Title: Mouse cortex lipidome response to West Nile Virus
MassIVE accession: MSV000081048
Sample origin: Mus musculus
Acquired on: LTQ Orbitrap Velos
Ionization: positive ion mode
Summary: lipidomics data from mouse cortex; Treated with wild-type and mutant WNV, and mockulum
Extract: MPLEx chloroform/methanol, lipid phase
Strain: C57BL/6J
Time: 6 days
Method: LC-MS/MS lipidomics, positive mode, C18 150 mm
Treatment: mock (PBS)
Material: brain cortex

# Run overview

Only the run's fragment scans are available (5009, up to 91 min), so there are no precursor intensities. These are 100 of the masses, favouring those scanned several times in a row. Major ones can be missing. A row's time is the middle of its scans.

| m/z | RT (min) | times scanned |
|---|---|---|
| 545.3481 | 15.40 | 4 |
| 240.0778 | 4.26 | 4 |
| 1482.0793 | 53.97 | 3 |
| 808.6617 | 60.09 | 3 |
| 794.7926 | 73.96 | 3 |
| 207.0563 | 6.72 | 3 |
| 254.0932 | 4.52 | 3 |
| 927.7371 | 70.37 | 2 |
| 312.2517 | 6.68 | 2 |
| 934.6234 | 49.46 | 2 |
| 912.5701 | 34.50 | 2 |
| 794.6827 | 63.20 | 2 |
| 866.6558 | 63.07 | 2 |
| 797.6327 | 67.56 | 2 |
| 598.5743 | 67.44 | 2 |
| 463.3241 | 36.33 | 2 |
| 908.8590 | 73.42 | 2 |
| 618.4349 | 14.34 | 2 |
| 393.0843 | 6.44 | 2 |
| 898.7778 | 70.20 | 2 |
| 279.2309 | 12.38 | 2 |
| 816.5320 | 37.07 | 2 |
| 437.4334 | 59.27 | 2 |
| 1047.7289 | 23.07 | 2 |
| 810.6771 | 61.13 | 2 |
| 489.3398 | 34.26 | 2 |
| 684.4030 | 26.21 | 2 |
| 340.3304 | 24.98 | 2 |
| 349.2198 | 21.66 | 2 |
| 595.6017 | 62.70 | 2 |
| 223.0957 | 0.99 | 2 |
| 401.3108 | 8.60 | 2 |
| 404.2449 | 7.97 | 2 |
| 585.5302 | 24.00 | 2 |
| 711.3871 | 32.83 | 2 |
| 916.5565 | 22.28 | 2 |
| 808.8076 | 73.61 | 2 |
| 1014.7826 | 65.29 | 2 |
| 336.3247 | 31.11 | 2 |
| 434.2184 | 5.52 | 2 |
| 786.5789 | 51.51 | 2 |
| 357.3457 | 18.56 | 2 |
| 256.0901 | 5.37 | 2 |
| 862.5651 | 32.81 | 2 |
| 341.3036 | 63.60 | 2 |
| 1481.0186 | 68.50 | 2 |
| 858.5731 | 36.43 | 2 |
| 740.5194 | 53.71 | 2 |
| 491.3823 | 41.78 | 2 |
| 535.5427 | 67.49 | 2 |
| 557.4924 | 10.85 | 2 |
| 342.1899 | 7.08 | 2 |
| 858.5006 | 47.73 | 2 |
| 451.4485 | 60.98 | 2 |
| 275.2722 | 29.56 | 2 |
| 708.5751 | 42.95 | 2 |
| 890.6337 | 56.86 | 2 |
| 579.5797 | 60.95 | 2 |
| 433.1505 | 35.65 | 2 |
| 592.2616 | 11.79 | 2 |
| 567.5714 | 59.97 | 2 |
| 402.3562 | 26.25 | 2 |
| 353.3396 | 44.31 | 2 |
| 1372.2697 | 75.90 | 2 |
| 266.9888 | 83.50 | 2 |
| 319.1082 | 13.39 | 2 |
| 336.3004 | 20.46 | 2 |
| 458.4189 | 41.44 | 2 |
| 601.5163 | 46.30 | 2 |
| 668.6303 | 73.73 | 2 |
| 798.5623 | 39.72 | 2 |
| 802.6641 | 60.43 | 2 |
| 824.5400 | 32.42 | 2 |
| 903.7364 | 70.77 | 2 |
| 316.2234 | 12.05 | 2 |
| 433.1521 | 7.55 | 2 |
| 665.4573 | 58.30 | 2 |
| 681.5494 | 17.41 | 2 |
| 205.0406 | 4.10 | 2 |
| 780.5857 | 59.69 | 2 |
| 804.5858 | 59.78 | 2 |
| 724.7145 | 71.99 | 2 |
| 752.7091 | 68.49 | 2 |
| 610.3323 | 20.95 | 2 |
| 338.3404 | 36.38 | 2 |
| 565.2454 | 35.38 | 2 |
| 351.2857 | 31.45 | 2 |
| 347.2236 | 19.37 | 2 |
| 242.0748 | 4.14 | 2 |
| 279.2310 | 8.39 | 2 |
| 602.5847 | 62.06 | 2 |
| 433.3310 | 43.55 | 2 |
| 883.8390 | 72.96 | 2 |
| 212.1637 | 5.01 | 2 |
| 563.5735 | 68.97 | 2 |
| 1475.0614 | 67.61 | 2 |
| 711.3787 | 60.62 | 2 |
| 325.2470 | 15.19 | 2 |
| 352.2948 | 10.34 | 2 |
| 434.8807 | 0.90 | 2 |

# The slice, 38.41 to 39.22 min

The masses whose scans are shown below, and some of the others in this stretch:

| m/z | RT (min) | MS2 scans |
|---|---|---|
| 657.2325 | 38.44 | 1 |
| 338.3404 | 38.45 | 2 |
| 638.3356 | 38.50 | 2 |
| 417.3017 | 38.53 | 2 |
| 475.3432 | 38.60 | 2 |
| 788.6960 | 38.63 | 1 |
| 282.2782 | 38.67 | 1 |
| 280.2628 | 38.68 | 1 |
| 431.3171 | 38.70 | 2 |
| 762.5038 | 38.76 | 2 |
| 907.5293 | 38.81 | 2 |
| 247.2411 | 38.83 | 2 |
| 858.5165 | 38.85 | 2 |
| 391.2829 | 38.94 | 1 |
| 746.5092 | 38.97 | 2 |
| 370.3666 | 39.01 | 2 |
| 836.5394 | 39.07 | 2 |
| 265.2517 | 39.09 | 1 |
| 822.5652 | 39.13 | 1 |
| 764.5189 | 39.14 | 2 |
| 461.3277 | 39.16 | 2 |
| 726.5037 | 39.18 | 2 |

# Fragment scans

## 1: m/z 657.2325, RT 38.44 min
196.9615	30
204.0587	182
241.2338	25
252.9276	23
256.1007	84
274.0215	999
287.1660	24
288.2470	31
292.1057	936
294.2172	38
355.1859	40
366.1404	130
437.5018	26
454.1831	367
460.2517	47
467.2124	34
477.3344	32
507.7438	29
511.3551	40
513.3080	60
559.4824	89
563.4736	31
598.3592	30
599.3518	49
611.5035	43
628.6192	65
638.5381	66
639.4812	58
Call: Ion formula probably C25H41N2O18+. Likely class: Organooxygen compounds.
Peaks: 292.1057: C14H16N2O5+• | 355.1859: C17H27N2O6+ | 366.1404: C17H22N2O7+• | 454.1831: C22H30O10+• | 460.2517: C22H38NO9+ loss of C3H3NO9
Structure candidates for C25H42N2O19 [M+H-H2O]+, most likely first: 6'-SLN, CC(=O)NC1C(O)OC(CO)C(OC2OC(COC3(C(=O)O)CC(O)C(NC(C)=O)C(C(O)C(O)CO)O3)C(O)C(O)C2O)C1O (0.07) | beta-Galp-(1->3)-[beta-Neup5Ac-(2->6)]-GalpNAc, CC(=O)NC1C(O)CC(OCC2OC(O)C(NC(C)=O)C(OC3OC(CO)C(O)C(O)C3O)C2O)(C(=O)O)OC1C(O)C(O)CO (0.06) | none of these (0.87)

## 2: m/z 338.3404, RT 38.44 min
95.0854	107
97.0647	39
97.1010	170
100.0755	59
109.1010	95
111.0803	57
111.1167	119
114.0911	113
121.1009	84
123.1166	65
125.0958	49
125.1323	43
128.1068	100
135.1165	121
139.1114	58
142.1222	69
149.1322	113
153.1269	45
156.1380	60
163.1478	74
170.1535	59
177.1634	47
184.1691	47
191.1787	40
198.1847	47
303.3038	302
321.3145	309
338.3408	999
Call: [M+H]+ of FA 22:1 amide, C22H43NO; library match, given at the level the spectrum supports. Compound class: fatty acid amide.
Peaks: 97.1010: C7H13+ | 109.1010: C8H13+ | 111.1167: C8H15+ | 114.0911: C6H12NO+ | 121.1009: C9H13+ | 123.1166: C9H15+ | 125.1323: C9H17+ | 128.1068: C7H14NO+ | 135.1165: C10H15+ | 139.1114: C9H15O+ loss of C13H29N | 142.1222: C8H16NO+ loss of C14H28 | 149.1322: C11H17+ | 153.1269: C10H17O+ loss of C12H27N | 156.1380: C9H18NO+ loss of C13H26 | 163.1478: C12H19+ | 170.1535: C10H20NO+ loss of C12H24 | 177.1634: C13H21+ | 184.1691: C11H22NO+ loss of C11H22 | 198.1847: C12H24NO+ loss of C10H20 | 303.3038: C22H39+ loss of H2O + NH3 | 321.3145: C22H41O+ loss of NH3 | 338.3408: precursor

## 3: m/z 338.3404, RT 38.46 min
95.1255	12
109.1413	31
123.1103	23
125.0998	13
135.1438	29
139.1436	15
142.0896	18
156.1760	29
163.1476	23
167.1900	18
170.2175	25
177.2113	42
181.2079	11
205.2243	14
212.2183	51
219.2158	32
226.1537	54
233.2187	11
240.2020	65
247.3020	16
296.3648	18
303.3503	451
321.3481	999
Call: The ion is C22H44NO+. This scan alone may not settle the call. Much of the strong signal is not assigned to this ion.

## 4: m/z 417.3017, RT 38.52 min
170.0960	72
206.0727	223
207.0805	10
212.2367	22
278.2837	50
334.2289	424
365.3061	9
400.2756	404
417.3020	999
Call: Neutral losses: NH3 to 400.2756. Low-mass fragments fit 170.0960 C12H12N+. Ranked ion formulas (unconfirmed): C26H42ClN2+, score 0.34. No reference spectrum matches.

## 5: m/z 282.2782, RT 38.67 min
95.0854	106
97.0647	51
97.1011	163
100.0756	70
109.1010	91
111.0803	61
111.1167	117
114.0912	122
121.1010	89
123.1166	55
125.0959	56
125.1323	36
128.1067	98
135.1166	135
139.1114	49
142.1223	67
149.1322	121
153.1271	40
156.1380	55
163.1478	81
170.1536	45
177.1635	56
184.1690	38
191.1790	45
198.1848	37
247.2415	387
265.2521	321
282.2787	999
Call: Tentatively the lipid FA 18:1 amide (C18H35NO, [M+H]+).
Peaks: 95.0854: C7H11+ loss of C11H25NO | 97.0647: C6H9O+ loss of C12H27N | 97.1011: C7H13+ loss of C11H23NO | 100.0756: C5H10NO+ loss of C13H26 | 109.1010: C8H13+ loss of C10H23NO | 111.0803: C7H11O+ loss of C11H25N | 111.1167: C8H15+ loss of C10H21NO | 114.0912: C6H12NO+ loss of C12H24 | 121.1010: C9H13+ | 123.1166: C9H15+ loss of C9H21NO | 125.0959: C8H13O+ loss of C10H23N | 125.1323: C9H17+ loss of C9H19NO | 128.1067: C7H14NO+ loss of C11H22 | 135.1166: C10H15+ | 139.1114: C9H15O+ loss of C9H21N | 142.1223: C8H16NO+ loss of C10H20 | 149.1322: C11H17+ | 153.1271: C10H17O+ loss of C8H19N | 156.1380: C9H18NO+ loss of C9H18 | 170.1536: C10H20NO+ loss of C8H16 | 184.1690: C11H22NO+ loss of C7H14 | 198.1848: C12H24NO+ loss of C6H12 | 247.2415: C18H31+ loss of H2O + NH3 | 265.2521: C18H33O+ loss of NH3 | 282.2787: precursor

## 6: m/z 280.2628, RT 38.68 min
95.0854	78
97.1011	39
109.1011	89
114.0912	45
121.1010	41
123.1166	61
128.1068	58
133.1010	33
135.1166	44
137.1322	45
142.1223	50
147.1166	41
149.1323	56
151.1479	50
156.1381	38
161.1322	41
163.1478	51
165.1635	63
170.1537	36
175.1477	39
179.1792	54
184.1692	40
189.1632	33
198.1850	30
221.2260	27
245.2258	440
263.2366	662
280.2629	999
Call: The ion is C18H34NO+. Likely class: Fatty Acyls.
Peaks: 95.0854: C7H11+ loss of C11H23NO | 97.1011: C7H13+ loss of C11H21NO | 109.1011: C8H13+ loss of C10H21NO | 114.0912: C6H12NO+ loss of C12H22 | 121.1010: C9H13+ loss of C9H21NO | 123.1166: C9H15+ loss of C9H19NO | 128.1068: C7H14NO+ loss of C11H20 | 133.1010: C10H13+ | 135.1166: C10H15+ loss of C8H19NO | 137.1322: C10H17+ loss of C8H17NO | 142.1223: C8H16NO+ loss of C10H18 | 147.1166: C11H15+ | 149.1323: C11H17+ loss of C7H17NO | 151.1479: C11H19+ loss of C7H15NO | 156.1381: C9H18NO+ loss of C9H16 | 163.1478: C12H19+ loss of C6H15NO | 165.1635: C12H21+ loss of C6H13NO | 170.1537: C10H20NO+ loss of C8H14 | 179.1792: C13H23+ loss of C5H11NO | 184.1692: C11H22NO+ loss of C7H12 | 198.1850: C12H24NO+ loss of C6H10 | 221.2260: C16H29+ loss of C2H5NO | 245.2258: C18H29+ loss of H2O + NH3 | 263.2366: C18H31O+ loss of NH3 | 280.2629: precursor

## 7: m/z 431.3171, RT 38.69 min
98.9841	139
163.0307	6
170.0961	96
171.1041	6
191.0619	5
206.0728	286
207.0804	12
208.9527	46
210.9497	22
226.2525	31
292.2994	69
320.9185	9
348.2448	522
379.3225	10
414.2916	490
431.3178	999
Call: Neutral losses: NH3 to 414.2916. Low-mass fragments fit 170.0961 C12H12N+. Ranked ion formulas (unconfirmed): C27H44ClN2+, score 0.45. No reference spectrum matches.

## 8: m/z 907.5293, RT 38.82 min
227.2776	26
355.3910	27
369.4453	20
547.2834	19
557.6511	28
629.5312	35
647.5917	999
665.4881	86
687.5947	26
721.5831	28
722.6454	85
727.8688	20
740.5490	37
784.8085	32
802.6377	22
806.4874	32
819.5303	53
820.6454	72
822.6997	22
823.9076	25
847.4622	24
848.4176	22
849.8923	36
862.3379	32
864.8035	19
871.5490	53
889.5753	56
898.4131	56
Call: Ion formula probably C49H80O13P+. This scan alone may not settle the call. Much of the strong signal is not assigned to this ion.

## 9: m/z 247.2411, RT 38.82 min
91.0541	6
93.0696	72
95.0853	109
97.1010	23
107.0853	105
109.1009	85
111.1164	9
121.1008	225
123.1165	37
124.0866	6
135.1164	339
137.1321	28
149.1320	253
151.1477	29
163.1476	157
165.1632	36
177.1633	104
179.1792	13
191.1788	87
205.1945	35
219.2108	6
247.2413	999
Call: The ion is C18H31+.
Peaks: 93.0696: C7H9+ loss of C11H22 | 95.0853: C7H11+ loss of C11H20 | 97.1010: C7H13+ loss of C11H18 | 107.0853: C8H11+ loss of C10H20 | 109.1009: C8H13+ loss of C10H18 | 121.1008: C9H13+ loss of C9H18 | 123.1165: C9H15+ loss of C9H16 | 135.1164: C10H15+ loss of C8H16 | 137.1321: C10H17+ loss of C8H14 | 149.1320: C11H17+ loss of C7H14 | 151.1477: C11H19+ loss of C7H12 | 163.1476: C12H19+ loss of C6H12 | 165.1632: C12H21+ loss of C6H10 | 177.1633: C13H21+ loss of C5H10 | 191.1788: C14H23+ loss of C4H8 | 205.1945: C15H25+ loss of C3H6 | 247.2413: precursor

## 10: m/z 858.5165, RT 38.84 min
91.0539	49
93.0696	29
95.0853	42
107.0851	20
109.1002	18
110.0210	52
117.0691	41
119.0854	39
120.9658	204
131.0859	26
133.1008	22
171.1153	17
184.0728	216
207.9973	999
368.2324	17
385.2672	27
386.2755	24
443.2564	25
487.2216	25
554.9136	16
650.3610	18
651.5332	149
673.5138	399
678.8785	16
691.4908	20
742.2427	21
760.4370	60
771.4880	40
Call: C46H78NNaO10P+; most likely C46H78NO10P as [M+Na]+. No structure assigned. Likely class: Glycerophospholipids.
Peaks: 91.0539: C7H7+ | 95.0853: C7H11+ | 110.0210: C3H5NNaO2+ | 117.0691: C9H9+ | 207.9973: C3H8NNaO6P+

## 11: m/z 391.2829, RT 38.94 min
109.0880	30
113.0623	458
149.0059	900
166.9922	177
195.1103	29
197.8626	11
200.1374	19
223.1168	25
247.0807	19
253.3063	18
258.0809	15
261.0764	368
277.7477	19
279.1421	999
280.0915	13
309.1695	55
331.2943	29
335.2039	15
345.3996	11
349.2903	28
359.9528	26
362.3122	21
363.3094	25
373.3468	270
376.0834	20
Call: Ion formula probably C24H39O4+. This scan alone may not settle the call. Much of the strong signal is not assigned to this ion.

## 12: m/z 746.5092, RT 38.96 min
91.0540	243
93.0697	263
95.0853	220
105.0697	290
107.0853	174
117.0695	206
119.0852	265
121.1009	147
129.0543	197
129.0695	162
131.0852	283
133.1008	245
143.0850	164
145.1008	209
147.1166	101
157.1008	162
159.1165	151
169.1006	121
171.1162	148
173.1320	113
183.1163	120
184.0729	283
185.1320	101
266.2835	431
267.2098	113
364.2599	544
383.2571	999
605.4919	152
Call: Ion formula probably C43H73NO7P+.
Peaks: 91.0540: C7H7+ | 93.0697: C7H9+ | 95.0853: C7H11+ | 105.0697: C8H9+ | 107.0853: C8H11+ | 117.0695: C9H9+ | 119.0852: C9H11+ | 121.1009: C9H13+ | 129.0543: C6H9O3+ | 129.0695: C10H9+ | 131.0852: C10H11+ | 133.1008: C10H13+ | 143.0850: C11H11+ | 145.1008: C11H13+ | 147.1166: C11H15+ | 157.1008: C12H13+ | 159.1165: C12H15+ | 169.1006: C13H13+ | 171.1162: C13H15+ | 173.1320: C13H17+ | 183.1163: C14H15+ | 184.0729: C5H15NO4P+ | 185.1320: C14H17+ | 266.2835: C18H36N+ | 267.2098: C20H27+ | 364.2599: C18H39NO4P+ | 383.2571: C25H35O3+ | 605.4919: C41H65O3+ loss of C2H8NO4P

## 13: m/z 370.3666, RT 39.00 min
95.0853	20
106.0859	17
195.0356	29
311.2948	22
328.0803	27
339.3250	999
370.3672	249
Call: Ion formula probably C23H48NO2+.
Peaks: 339.3250: C22H43O2+ loss of CH5N | 370.3672: precursor

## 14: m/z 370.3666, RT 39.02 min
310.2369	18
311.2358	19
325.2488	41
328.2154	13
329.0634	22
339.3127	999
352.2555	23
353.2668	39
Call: Ion formula probably C23H48NO2+.

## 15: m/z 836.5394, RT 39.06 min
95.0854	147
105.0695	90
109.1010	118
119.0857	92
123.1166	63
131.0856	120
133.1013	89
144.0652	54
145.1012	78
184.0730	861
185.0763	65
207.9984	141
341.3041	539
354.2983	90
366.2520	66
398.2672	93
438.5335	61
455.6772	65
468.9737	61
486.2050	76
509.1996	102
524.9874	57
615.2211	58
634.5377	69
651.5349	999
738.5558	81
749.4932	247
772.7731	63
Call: [M+H]+ of PS 40:6, C46H78NO10P (rule-based lipid annotation). Sum composition; the individual chains are not resolved.
Peaks: 95.0854: C7H11+ | 105.0695: C8H9+ | 109.1010: C8H13+ | 119.0857: C9H11+ | 123.1166: C9H15+ | 131.0856: C10H11+ | 133.1013: C10H13+ | 144.0652: C6H10NO3+ | 145.1012: C11H13+ | 341.3041: C21H41O3+ | 354.2983: C21H40NO3+ | 634.5377: C39H72NO5+ | 651.5349: C43H71O4+ loss of C3H8NO6P

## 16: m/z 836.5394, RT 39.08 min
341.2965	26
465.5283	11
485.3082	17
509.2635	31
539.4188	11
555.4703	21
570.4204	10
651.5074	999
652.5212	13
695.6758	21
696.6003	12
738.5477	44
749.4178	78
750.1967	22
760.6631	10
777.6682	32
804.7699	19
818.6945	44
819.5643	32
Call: The ion is C46H79NO10P+. Likely class: Glycerophospholipids. This scan alone may not settle the call.
Peaks: 651.5074: C39H72O5P+ loss of C7H7NO5

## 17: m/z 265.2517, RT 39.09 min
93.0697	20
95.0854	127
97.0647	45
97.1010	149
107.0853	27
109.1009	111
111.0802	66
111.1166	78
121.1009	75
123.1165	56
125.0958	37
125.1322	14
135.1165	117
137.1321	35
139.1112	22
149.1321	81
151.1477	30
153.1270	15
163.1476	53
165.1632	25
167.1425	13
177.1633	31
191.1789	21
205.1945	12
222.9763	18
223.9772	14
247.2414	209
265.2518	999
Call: The ion is C18H33O+.
Peaks: 93.0697: C7H9+ loss of C11H24O | 95.0854: C7H11+ loss of C11H22O | 97.0647: C6H9O+ loss of C12H24 | 97.1010: C7H13+ loss of C11H20O | 107.0853: C8H11+ loss of C10H22O | 109.1009: C8H13+ loss of C10H20O | 111.0802: C7H11O+ loss of C11H22 | 111.1166: C8H15+ loss of C10H18O | 121.1009: C9H13+ loss of C9H20O | 123.1165: C9H15+ loss of C9H18O | 125.0958: C8H13O+ loss of C10H20 | 125.1322: C9H17+ loss of C9H16O | 135.1165: C10H15+ loss of C8H18O | 137.1321: C10H17+ loss of C8H16O | 139.1112: C9H15O+ loss of C9H18 | 149.1321: C11H17+ loss of C7H16O | 151.1477: C11H19+ loss of C7H14O | 153.1270: C10H17O+ loss of C8H16 | 163.1476: C12H19+ loss of C6H14O | 165.1632: C12H21+ loss of C6H12O | 167.1425: C11H19O+ loss of C7H14 | 177.1633: C13H21+ loss of C5H12O | 191.1789: C14H23+ loss of C4H10O | 205.1945: C15H25+ loss of C3H8O | 247.2414: C18H31+ loss of H2O | 265.2518: precursor

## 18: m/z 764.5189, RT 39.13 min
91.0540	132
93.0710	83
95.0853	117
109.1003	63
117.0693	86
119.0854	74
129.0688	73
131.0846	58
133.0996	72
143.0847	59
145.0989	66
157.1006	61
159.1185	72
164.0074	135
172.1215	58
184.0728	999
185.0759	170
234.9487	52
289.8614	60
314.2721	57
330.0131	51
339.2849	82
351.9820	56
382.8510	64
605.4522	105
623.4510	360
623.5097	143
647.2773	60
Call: The ion is C43H75NO8P+. Likely class: Glycerophospholipids.
Peaks: 91.0540: C7H7+ | 95.0853: C7H11+ | 109.1003: C8H13+ | 117.0693: C9H9+ | 119.0854: C9H11+ | 129.0688: C10H9+ | 131.0846: C10H11+ | 143.0847: C11H11+ | 157.1006: C12H13+ | 184.0728: C5H15NO4P+ | 605.4522: C33H66O7P+ loss of C10H9NO

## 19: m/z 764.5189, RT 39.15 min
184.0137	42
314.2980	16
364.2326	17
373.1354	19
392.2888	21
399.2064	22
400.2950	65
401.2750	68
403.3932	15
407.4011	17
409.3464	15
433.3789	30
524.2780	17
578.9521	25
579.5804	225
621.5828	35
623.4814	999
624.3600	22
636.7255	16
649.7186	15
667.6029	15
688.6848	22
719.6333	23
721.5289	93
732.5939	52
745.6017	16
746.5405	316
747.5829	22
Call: Ion formula probably C43H75NO8P+.

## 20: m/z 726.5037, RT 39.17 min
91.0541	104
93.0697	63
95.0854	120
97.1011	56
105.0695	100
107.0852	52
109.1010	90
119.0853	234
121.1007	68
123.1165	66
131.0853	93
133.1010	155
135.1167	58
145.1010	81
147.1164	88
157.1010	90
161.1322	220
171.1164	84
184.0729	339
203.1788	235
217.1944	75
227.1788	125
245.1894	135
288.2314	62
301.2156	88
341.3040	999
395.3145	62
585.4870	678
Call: The ion is C40H73NO8P+.
Peaks: 91.0541: C7H7+ | 93.0697: C7H9+ | 95.0854: C7H11+ | 97.1011: C7H13+ | 105.0695: C8H9+ | 107.0852: C8H11+ | 109.1010: C8H13+ | 119.0853: C9H11+ | 121.1007: C9H13+ | 123.1165: C9H15+ | 131.0853: C10H11+ | 133.1010: C10H13+ | 135.1167: C10H15+ | 145.1010: C11H13+ | 147.1164: C11H15+ | 157.1010: C12H13+ | 161.1322: C12H17+ | 171.1164: C13H15+ | 184.0729: C5H15NO4P+ | 203.1788: C15H23+ | 217.1944: C16H25+ | 227.1788: C17H23+ | 245.1894: C17H25O+ | 288.2314: C19H30NO+ | 301.2156: C20H29O2+ | 341.3040: C21H41O3+ | 395.3145: C24H43O4+ | 585.4870: C38H65O4+ loss of C2H8NO4P

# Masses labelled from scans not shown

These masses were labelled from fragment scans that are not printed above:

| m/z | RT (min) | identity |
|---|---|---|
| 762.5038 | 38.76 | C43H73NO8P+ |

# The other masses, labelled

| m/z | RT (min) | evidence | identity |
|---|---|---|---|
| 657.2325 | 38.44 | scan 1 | tentatively C25H41N2O18+ |
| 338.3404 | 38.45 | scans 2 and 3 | putatively FA 22:1 amide, C22H43NO [M+H]+, usually a lab contaminant |
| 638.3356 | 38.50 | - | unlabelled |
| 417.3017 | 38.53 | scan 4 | unlabelled |
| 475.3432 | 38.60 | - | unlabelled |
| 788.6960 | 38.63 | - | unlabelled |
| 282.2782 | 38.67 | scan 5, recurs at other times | tentatively FA 18:1 amide, C18H35NO [M+H]+, usually a lab contaminant (perhaps background, or a peak's tail) |
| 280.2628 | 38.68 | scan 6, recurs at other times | C18H34NO+ (perhaps background, or a peak's tail) |
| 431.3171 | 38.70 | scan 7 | unlabelled |
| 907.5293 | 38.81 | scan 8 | tentatively C49H80O13P+ (the spectrum may be mixed) |
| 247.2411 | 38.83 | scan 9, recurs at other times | C18H31+ (perhaps background, or a peak's tail) |
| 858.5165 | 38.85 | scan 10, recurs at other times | probably C46H78NO10P [M+Na]+ (perhaps background, or a peak's tail) |
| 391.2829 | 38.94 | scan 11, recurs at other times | tentatively C24H39O4+ (the spectrum may be mixed) (perhaps background, or a peak's tail) |
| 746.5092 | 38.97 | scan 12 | tentatively C43H73NO7P+ |
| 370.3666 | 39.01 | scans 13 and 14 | tentatively C23H48NO2+ |
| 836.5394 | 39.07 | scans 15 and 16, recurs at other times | PS 40:6, C46H78NO10P [M+H]+ (perhaps background, or a peak's tail) |
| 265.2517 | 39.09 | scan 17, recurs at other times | C18H33O+ (perhaps background, or a peak's tail) |
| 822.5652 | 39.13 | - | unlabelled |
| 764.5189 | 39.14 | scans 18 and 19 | C43H75NO8P+ |
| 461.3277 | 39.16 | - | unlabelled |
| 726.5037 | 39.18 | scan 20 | C40H73NO8P+ |